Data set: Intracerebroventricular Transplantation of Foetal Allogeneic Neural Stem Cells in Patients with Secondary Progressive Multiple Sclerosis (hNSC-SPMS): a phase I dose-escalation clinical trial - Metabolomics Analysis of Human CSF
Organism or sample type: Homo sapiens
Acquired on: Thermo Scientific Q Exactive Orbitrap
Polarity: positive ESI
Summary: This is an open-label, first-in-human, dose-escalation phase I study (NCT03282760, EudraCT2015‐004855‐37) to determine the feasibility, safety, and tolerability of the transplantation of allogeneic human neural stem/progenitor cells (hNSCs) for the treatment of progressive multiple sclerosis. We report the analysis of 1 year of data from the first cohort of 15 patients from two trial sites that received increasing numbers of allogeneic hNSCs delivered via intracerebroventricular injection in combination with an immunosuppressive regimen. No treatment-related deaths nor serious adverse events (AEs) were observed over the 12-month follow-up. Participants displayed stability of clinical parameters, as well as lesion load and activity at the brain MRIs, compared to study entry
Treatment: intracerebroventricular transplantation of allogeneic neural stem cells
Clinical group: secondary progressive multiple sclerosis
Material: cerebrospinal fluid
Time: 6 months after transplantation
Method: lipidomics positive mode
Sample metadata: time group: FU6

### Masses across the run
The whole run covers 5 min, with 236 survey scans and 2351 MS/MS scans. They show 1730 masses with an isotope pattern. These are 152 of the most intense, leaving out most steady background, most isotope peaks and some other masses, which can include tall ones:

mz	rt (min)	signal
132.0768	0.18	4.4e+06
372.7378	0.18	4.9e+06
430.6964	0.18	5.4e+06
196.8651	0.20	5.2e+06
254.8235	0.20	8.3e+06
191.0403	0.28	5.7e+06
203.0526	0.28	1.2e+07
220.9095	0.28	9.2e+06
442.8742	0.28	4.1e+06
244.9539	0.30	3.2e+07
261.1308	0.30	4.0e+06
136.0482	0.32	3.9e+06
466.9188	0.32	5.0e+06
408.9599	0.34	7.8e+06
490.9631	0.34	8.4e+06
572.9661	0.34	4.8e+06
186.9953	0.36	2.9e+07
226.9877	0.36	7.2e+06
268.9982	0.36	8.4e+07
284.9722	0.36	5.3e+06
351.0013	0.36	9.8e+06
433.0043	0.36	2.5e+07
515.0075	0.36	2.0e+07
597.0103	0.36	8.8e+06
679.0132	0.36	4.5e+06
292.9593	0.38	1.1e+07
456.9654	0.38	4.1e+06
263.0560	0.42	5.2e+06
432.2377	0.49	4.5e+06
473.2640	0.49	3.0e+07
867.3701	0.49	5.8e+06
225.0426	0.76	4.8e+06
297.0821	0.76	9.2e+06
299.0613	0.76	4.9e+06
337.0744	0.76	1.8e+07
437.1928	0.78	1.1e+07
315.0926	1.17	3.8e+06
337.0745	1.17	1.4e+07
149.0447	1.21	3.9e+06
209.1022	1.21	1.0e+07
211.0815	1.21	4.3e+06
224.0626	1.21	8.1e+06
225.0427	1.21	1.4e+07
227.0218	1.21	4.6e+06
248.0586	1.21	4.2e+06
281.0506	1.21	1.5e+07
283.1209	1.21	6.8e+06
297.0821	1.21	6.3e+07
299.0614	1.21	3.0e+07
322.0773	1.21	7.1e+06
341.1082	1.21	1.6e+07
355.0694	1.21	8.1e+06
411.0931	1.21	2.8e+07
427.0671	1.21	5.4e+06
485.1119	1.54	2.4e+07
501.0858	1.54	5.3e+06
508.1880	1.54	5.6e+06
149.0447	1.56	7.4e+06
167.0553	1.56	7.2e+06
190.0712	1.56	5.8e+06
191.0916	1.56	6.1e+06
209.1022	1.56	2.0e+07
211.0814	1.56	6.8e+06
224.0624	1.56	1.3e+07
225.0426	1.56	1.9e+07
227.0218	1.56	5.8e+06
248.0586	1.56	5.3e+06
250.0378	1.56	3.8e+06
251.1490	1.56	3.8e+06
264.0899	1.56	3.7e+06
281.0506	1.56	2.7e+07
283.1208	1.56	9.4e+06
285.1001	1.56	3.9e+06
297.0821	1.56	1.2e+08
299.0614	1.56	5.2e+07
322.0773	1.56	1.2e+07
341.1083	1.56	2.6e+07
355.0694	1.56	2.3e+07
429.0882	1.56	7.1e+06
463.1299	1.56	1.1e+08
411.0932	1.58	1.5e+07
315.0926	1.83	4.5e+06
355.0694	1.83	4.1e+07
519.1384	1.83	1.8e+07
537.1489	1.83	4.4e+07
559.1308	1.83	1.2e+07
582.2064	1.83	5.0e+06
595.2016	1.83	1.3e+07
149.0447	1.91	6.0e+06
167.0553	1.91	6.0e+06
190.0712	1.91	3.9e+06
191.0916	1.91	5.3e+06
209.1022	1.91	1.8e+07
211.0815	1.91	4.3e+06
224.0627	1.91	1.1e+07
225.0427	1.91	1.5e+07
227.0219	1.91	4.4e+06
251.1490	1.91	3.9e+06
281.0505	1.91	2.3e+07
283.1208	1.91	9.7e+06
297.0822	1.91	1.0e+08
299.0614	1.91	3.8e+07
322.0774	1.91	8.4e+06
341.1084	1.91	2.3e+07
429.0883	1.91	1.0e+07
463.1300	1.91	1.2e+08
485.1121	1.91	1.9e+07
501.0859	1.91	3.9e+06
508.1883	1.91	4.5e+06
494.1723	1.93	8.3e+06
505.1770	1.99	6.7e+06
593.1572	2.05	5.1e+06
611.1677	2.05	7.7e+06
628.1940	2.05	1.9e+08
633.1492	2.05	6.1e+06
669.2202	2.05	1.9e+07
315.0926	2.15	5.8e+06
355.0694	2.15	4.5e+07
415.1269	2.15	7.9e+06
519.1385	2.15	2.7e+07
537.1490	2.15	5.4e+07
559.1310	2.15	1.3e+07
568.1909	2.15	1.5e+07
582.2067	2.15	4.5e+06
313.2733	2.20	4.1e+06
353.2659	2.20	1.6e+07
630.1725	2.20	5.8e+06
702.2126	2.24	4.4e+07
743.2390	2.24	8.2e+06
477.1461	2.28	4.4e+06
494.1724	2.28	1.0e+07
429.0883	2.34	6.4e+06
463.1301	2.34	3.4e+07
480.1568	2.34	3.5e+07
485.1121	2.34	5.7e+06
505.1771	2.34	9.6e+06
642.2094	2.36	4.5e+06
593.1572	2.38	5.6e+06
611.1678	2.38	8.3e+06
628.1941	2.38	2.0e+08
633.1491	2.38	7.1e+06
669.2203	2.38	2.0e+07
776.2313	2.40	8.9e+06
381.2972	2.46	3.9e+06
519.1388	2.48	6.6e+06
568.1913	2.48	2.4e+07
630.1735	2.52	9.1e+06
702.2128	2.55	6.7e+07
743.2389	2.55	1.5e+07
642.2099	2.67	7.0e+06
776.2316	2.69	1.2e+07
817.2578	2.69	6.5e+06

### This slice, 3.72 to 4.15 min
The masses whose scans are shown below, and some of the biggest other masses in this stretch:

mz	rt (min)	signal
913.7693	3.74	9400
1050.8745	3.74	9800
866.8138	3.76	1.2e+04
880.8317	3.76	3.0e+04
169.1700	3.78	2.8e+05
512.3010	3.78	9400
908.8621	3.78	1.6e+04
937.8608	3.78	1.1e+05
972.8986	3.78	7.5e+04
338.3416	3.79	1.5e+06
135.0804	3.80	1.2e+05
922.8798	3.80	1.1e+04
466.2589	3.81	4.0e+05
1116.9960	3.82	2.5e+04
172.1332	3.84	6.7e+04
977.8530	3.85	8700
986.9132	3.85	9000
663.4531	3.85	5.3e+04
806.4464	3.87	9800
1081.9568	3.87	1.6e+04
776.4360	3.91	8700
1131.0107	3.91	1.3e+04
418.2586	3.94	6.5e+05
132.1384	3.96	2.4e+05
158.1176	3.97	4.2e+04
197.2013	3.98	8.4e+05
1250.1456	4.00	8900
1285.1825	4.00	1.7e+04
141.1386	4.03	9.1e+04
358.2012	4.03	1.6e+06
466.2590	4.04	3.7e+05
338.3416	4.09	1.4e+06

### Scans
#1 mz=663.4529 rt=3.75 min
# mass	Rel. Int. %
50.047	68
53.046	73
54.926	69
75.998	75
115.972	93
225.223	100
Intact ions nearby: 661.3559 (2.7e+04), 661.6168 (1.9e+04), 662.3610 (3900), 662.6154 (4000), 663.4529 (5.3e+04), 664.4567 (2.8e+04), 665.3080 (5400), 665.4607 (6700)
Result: Tentative composition C42H64O4P+. A better scan would help confirm this. Some main peaks are unassigned, so the spectrum may be mixed.

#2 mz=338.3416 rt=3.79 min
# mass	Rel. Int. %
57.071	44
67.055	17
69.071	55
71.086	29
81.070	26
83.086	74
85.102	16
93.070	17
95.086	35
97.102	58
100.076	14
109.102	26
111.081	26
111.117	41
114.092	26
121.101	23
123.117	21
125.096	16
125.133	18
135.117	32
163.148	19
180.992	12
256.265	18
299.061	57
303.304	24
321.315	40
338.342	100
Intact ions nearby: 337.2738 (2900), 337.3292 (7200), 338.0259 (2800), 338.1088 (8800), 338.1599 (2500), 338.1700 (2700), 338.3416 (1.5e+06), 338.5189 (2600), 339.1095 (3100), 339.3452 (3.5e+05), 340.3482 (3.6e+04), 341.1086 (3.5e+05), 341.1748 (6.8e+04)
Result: [M+H]+ of FA 22:1 amide, C22H43NO. Confidence 0.92.
Annotated peaks: 57.071 C4H9+; 67.055 C5H7+; 69.071 C5H9+; 71.086 C5H11+; 81.070 C6H9+; 83.086 C6H11+; 85.102 C6H13+; 93.070 C7H9+; 95.086 C7H11+; 97.102 C7H13+; 100.076 C5H10NO+; 109.102 C8H13+; 111.081 C7H11O+; 111.117 C8H15+; 114.092 C6H12NO+; 121.101 C9H13+; 123.117 C9H15+; 125.096 C8H13O+; 125.133 C9H17+; 135.117 C10H15+; 163.148 C12H19+; 256.265 C16H34NO+; 321.315 C22H41O+; 338.342 C22H44NO+ precursor

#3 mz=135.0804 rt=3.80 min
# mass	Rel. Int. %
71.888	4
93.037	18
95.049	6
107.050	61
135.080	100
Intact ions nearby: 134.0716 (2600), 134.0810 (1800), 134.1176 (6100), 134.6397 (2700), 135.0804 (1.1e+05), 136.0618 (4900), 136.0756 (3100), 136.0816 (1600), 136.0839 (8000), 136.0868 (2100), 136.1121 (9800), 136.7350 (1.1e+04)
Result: The ion is C9H11O+. Confidence 1.00.
Annotated peaks: 95.049 C6H7O+; 107.050 C7H7O+; 135.080 C9H11O+ precursor
Chance of each structure: 0.15 1-phenoxypropan-2-ol, CC(O)COc1ccccc1 as [M+H-H2O]+; 0.05 anol, CC=Cc1ccc(O)cc1 as [M+H]+; 0.80 something else

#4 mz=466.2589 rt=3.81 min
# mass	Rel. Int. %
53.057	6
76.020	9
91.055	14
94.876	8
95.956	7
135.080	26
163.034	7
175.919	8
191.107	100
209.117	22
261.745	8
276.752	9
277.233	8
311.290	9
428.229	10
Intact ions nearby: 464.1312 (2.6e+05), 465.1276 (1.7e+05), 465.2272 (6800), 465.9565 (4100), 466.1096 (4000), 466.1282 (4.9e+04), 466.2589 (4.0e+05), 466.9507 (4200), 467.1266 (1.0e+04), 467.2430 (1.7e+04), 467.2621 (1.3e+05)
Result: Tentative composition C28H36NO5+. A better scan would help confirm this. Confidence 0.85.
Annotated peaks: 91.055 C7H7+; 135.080 C9H11O+; 191.107 C12H15O2+; 209.117 C12H17O3+

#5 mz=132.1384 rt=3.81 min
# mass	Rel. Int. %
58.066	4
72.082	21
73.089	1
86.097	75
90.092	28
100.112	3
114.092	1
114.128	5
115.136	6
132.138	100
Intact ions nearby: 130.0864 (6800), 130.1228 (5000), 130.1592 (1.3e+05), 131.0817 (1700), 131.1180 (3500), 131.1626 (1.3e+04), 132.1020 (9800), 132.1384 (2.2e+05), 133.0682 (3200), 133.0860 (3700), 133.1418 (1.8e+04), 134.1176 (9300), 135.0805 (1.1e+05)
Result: The ion is C7H18NO+. Confidence 1.00.
Annotated peaks: 58.066 C3H8N+; 72.082 C4H10N+; 86.097 C5H12N+; 90.092 C4H12NO+; 100.112 C6H14N+; 114.128 C7H16N+; 132.138 C7H18NO+ precursor

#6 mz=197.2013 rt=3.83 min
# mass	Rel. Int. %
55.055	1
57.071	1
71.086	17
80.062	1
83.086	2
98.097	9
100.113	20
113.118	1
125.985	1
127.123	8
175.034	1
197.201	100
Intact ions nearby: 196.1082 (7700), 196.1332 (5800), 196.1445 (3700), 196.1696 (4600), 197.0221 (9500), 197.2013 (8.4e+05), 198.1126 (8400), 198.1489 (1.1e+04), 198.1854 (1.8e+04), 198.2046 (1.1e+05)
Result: The ion is C12H25N2+. Confidence 0.99.
Annotated peaks: 55.055 C4H7+; 57.071 C4H9+; 71.086 C5H11+; 83.086 C6H11+; 98.097 C6H12N+; 100.113 C6H14N+; 127.123 C7H15N2+; 197.201 C12H25N2+ precursor

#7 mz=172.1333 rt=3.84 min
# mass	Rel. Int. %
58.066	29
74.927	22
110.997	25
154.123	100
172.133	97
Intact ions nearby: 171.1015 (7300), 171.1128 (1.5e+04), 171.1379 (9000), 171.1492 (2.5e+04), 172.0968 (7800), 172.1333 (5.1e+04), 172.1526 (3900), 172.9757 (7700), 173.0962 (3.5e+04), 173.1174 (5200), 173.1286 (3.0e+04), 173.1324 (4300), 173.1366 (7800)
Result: The ion is C9H18NO2+. Confidence 0.99.
Annotated peaks: 58.066 C3H8N+; 154.123 C9H16NO+; 172.133 C9H18NO2+ precursor

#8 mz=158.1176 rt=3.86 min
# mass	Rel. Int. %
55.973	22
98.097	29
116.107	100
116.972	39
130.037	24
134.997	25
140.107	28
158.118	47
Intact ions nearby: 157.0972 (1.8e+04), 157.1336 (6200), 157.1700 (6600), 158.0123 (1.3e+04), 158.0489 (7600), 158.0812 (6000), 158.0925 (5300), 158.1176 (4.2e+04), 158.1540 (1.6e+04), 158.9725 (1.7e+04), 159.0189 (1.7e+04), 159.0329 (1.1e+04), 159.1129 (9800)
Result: The ion is C8H16NO2+. Confidence 0.97.
Annotated peaks: 98.097 C6H12N+; 116.107 C6H14NO+; 140.107 C8H14NO+; 158.118 C8H16NO2+ precursor
Chance of each structure for C8H15NO2 [M+H]+: 0.12 1-[3-(hydroxymethyl)piperidin-1-yl]ethanone, CC(=O)N1CCCC(CO)C1; 0.03 N-acetyl-N-butylacetamide, CCCCN(C(C)=O)C(C)=O; 0.85 something else

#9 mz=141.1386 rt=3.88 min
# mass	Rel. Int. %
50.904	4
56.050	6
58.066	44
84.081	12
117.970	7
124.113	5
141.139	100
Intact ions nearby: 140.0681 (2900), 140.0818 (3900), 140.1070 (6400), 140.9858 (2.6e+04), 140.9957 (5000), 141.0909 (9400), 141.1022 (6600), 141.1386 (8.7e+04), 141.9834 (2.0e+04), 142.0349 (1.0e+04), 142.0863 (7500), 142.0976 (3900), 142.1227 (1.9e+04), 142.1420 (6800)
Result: The ion is C8H17N2+. Confidence 1.00.
Annotated peaks: 56.050 C3H6N+; 58.066 C3H8N+; 84.081 C5H10N+; 124.113 C8H14N+; 141.139 C8H17N2+ precursor

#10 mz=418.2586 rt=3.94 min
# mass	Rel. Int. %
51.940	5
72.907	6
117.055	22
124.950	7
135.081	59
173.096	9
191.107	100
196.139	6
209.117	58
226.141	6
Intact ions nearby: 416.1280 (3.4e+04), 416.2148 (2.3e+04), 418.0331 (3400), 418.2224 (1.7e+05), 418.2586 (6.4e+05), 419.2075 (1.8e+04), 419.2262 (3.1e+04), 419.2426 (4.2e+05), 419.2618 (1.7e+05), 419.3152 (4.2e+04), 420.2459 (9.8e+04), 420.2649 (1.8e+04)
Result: C24H36NO5+; most likely C24H32O5 as [M+NH4]+. No structure assigned. Confidence 0.98. Class: Benzene and substituted derivatives.
Annotated peaks: 117.055 C5H9O3+; 135.081 C9H11O+; 173.096 C12H13O+; 191.107 C12H15O2+; 209.117 C12H17O3+
Chance of each structure for C24H32O5 [M+NH4]+: 0.27 CCCOCC(O)COc1ccc(C(C)(C)c2ccc(OCC3CO3)cc2)cc1; 0.16 CC(C)OCC(O)COc1ccc(C(C)(C)c2ccc(OCC3CO3)cc2)cc1 (in silico); 0.57 something else

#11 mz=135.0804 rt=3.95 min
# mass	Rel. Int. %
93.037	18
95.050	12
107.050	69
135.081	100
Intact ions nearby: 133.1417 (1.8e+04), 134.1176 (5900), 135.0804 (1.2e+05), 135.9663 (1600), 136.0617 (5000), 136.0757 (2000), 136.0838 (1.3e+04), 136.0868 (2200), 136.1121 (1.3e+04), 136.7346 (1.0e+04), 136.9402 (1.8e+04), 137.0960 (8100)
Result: The ion is C9H11O+. Confidence 1.00.
Annotated peaks: 95.050 C6H7O+; 107.050 C7H7O+; 135.081 C9H11O+ precursor
Chance of each structure: 0.15 1-phenoxypropan-2-ol, CC(O)COc1ccccc1 as [M+H-H2O]+; 0.05 anol, CC=Cc1ccc(O)cc1 as [M+H]+; 0.80 something else

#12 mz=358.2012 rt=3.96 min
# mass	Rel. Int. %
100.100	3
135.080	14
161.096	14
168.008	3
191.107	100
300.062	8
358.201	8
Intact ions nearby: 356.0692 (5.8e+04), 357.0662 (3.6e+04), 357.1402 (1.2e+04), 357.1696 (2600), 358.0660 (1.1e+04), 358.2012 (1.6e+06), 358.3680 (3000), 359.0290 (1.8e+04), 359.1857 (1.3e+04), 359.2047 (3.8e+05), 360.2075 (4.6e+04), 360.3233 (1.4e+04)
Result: The ion is C21H28NO4+. Confidence 1.00. Class: Benzene and substituted derivatives.
Annotated peaks: 135.080 C9H11O+; 161.096 C11H13O+; 191.107 C12H15O2+; 358.201 C21H28NO4+ precursor

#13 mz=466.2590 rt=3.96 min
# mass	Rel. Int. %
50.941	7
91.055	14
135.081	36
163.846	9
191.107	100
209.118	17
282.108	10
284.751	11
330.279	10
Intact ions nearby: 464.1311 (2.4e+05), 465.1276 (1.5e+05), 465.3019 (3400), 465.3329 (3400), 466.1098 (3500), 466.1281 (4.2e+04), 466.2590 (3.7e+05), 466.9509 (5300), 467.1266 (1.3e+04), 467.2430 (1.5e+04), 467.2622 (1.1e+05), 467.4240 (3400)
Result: C28H36NO5+; most likely C28H32O5 as [M+NH4]+. No structure assigned. Confidence 0.91. Class: Benzene and substituted derivatives.
Annotated peaks: 91.055 C7H7+; 135.081 C9H11O+; 191.107 C12H15O2+; 209.118 C12H17O3+
Chance of each structure for C28H32O5 [M+NH4]+: 0.19 CC(C)(c1ccc(OCC(O)COCc2ccccc2)cc1)c1ccc(OCC2CO2)cc1 (in silico); 0.81 something else

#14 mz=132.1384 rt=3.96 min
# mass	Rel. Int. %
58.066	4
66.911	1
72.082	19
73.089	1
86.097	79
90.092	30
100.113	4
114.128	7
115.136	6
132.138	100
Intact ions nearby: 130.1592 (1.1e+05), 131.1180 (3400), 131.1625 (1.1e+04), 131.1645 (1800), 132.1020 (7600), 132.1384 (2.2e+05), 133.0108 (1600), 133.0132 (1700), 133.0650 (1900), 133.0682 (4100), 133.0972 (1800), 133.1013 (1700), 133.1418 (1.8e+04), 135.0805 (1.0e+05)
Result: The ion is C7H18NO+. Confidence 1.00. Class: Organonitrogen compounds.
Annotated peaks: 58.066 C3H8N+; 72.082 C4H10N+; 86.097 C5H12N+; 90.092 C4H12NO+; 100.113 C6H14N+; 114.128 C7H16N+; 132.138 C7H18NO+ precursor

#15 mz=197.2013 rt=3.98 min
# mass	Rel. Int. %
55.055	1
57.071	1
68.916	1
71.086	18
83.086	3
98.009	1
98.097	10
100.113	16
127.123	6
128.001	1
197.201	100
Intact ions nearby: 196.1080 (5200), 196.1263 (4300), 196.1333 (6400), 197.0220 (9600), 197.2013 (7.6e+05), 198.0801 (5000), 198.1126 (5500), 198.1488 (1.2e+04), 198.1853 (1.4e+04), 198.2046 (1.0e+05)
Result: The ion is C12H25N2+. Confidence 0.99.
Annotated peaks: 55.055 C4H7+; 57.071 C4H9+; 71.086 C5H11+; 83.086 C6H11+; 98.097 C6H12N+; 100.113 C6H14N+; 127.123 C7H15N2+; 197.201 C12H25N2+ precursor

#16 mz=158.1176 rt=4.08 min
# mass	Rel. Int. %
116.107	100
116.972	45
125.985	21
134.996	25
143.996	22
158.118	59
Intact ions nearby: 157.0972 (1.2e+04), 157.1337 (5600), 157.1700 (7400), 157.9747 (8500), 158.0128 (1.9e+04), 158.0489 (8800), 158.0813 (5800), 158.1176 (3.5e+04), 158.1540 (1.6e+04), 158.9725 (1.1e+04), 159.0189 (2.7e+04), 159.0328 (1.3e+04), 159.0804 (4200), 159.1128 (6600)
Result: The ion is C8H16NO2+. The spectrum may be mixed.

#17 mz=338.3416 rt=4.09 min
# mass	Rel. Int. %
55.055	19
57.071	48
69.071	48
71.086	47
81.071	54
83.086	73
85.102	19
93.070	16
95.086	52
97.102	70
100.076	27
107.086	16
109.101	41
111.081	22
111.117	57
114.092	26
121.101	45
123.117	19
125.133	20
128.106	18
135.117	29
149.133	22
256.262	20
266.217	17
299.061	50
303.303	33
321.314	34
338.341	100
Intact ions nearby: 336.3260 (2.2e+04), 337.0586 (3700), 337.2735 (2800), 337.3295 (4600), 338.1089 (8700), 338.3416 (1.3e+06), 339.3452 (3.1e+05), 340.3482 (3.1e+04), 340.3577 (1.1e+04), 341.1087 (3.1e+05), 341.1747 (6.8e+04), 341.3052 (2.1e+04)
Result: Level 3: C22H43NO | [M+H]+ | FA 22:1 amide or isomer. Belongs to fatty acid amide.
Annotated peaks: 55.055 C4H7+; 57.071 C4H9+; 69.071 C5H9+; 71.086 C5H11+; 81.071 C6H9+; 83.086 C6H11+; 85.102 C6H13+; 93.070 C7H9+; 95.086 C7H11+; 97.102 C7H13+; 100.076 C5H10NO+; 107.086 C8H11+; 109.101 C8H13+; 111.081 C7H11O+; 111.117 C8H15+; 114.092 C6H12NO+; 121.101 C9H13+; 123.117 C9H15+; 125.133 C9H17+; 128.106 C7H14NO+; 135.117 C10H15+; 149.133 C11H17+; 338.341 C22H44NO+ precursor

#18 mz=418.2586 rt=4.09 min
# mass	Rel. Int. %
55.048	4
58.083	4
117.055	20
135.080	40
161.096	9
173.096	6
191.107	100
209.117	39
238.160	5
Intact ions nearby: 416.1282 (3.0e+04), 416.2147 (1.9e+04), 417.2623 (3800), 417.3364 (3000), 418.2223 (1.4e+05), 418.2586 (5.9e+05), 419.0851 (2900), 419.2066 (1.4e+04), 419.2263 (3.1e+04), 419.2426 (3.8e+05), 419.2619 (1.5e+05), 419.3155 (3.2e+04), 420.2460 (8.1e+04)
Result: The ion is C24H36NO5+. Confidence 1.00.
Annotated peaks: 117.055 C5H9O3+; 135.080 C9H11O+; 161.096 C11H13O+; 173.096 C12H13O+; 191.107 C12H15O2+; 209.117 C12H17O3+; 238.160 C17H20N+

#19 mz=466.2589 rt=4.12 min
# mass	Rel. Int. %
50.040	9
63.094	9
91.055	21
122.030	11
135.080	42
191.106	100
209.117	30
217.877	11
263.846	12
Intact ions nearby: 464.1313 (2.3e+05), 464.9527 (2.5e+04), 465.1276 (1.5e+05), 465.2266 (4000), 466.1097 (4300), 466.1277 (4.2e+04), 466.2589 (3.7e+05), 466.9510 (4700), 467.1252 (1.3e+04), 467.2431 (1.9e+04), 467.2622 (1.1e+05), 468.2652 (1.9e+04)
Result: C28H36NO5+; most likely C28H32O5 as [M+NH4]+. No structure assigned. Confidence 0.91. Class: Benzene and substituted derivatives.
Annotated peaks: 91.055 C7H7+; 135.080 C9H11O+; 191.106 C12H15O2+; 209.117 C12H17O3+
Chance of each structure for C28H32O5 [M+NH4]+: 0.19 CC(C)(c1ccc(OCC(O)COCc2ccccc2)cc1)c1ccc(OCC2CO2)cc1 (in silico); 0.81 something else

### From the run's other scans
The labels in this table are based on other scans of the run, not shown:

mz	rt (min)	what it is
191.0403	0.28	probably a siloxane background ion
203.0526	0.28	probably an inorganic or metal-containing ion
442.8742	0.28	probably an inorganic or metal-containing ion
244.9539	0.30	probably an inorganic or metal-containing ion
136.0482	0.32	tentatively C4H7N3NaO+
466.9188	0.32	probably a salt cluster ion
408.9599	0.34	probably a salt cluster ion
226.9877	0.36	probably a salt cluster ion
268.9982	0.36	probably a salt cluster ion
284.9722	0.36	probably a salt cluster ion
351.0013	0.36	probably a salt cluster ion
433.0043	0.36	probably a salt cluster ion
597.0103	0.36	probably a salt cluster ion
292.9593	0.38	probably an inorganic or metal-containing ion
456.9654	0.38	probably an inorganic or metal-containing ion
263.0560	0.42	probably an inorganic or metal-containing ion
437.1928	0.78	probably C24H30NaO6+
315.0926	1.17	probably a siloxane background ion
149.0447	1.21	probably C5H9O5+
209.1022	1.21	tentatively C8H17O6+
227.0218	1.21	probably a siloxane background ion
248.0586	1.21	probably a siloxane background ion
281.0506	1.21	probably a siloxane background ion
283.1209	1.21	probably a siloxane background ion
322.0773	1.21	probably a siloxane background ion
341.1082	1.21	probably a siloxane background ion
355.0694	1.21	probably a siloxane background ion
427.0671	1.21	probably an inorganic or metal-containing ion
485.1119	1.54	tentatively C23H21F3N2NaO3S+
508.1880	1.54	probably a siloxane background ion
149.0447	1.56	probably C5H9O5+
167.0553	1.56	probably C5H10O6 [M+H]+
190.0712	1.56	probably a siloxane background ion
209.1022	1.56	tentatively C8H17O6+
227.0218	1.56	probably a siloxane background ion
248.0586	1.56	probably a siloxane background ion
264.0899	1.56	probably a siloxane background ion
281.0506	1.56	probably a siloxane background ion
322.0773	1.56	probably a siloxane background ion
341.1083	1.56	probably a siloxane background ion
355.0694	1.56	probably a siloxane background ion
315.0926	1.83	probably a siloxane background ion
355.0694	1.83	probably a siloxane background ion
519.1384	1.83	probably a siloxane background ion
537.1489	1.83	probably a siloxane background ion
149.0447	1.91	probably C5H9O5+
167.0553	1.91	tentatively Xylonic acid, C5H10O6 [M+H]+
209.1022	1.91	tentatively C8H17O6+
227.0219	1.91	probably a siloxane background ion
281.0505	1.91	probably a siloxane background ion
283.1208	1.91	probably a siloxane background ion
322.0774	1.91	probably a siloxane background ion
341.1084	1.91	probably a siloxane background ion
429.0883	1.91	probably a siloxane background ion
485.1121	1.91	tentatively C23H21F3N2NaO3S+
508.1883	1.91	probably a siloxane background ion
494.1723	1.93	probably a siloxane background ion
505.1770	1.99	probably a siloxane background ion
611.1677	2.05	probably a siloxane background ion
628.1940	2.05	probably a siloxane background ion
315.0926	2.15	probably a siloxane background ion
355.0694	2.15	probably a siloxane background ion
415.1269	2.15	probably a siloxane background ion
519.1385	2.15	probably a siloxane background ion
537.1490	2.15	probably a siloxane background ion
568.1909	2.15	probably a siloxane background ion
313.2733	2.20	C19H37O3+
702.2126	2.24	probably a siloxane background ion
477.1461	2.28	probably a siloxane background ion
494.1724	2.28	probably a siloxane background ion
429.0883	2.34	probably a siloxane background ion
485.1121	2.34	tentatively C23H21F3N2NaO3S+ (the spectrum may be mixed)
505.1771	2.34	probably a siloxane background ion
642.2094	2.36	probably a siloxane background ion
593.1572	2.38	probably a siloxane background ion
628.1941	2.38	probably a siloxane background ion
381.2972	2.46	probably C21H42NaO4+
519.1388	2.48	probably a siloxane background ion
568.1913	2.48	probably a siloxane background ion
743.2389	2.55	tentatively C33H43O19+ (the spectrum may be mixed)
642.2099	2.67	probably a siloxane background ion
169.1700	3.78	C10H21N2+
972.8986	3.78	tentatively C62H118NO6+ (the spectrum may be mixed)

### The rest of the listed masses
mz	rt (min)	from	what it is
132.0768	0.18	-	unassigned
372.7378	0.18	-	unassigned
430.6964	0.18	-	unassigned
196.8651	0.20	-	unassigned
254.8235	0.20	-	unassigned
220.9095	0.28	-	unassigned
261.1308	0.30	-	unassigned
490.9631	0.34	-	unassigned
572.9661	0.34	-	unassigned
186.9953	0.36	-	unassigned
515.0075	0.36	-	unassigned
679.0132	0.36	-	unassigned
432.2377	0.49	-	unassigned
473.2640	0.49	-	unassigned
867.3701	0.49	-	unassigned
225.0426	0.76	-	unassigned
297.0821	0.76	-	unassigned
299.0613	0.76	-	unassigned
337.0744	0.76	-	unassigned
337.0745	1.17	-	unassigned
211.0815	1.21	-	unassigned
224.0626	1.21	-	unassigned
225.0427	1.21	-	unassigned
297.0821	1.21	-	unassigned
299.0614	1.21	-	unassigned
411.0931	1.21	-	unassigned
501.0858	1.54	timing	probably [M+K]+ of the molecule that gives 485.1119 (tentatively C23H21F3N2O3S)
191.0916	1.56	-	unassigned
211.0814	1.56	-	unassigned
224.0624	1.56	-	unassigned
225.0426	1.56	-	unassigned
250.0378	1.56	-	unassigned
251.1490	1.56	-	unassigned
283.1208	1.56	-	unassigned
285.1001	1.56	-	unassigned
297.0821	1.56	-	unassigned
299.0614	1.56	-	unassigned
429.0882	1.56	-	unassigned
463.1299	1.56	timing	probably [M+H]+ of the molecule that gives 485.1119 (tentatively C23H21F3N2O3S)
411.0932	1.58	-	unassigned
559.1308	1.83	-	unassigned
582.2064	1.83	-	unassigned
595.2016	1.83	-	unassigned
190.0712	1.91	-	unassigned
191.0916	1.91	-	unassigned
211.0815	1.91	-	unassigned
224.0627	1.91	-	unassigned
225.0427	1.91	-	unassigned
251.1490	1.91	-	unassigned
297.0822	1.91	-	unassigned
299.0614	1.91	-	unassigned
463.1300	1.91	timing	probably [M+H]+ of the molecule that gives 485.1121 (tentatively C23H21F3N2O3S)
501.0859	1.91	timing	probably [M+K]+ of the molecule that gives 485.1121 (tentatively C23H21F3N2O3S)
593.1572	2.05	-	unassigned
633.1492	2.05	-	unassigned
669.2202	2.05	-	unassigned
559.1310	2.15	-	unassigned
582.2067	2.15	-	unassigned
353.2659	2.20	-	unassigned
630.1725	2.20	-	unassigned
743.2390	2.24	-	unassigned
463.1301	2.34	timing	probably [M+H]+ of the molecule that gives 485.1121 (tentatively C23H21F3N2O3S)
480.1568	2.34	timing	probably [M+NH4]+ of the molecule that gives 485.1121 (tentatively C23H21F3N2O3S)
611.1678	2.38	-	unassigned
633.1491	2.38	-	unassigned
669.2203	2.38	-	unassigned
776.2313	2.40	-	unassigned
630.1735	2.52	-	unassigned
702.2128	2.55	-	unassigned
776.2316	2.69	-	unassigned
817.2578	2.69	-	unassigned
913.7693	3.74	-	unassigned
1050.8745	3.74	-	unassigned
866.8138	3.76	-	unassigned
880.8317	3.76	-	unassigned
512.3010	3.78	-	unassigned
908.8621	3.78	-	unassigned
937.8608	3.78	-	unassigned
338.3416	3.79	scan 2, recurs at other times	FA 22:1 amide, C22H43NO [M+H]+, usually a lab contaminant (perhaps background, or a peak's tail)
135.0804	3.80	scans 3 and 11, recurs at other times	C9H11O+ (perhaps background, or a peak's tail)
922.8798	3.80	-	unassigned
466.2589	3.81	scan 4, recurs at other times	tentatively C28H36NO5+ (perhaps background, or a peak's tail)
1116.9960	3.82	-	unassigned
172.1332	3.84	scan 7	C9H18NO2+
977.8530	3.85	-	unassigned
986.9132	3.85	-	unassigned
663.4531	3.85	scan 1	tentatively C42H64O4P+ (the spectrum may be mixed)
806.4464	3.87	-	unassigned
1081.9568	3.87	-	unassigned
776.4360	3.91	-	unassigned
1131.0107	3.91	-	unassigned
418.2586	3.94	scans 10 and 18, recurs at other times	probably C24H32O5 [M+NH4]+ (perhaps background, or a peak's tail)
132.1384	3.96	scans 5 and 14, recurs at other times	C7H18NO+ (perhaps background, or a peak's tail)
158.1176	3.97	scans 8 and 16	C8H16NO2+
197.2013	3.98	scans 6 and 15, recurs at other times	C12H25N2+ (perhaps background, or a peak's tail)
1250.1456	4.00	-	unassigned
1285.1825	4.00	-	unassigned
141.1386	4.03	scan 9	C8H17N2+
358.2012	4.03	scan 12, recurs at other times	C21H28NO4+ (perhaps background, or a peak's tail)
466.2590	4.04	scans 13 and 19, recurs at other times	probably C28H32O5 [M+NH4]+ (perhaps background, or a peak's tail)
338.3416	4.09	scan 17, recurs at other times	tentatively FA 22:1 amide or an isomer, C22H43NO [M+H]+, usually a lab contaminant (perhaps background, or a peak's tail)

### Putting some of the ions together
- At 1.54 min, 3 masses probably come from one molecule, C23H21F3N2O3S: 485.1119 [M+Na]+, 463.1299 [M+H]+ and 501.0858 [M+K]+.
- At 1.91 min, 3 masses probably come from one molecule, C23H21F3N2O3S: 485.1121 [M+Na]+, 463.1300 [M+H]+ and 501.0859 [M+K]+.
- At 2.34 min, 3 masses probably come from one molecule, C23H21F3N2O3S: 485.1121 [M+Na]+, 463.1301 [M+H]+ and 480.1568 [M+NH4]+.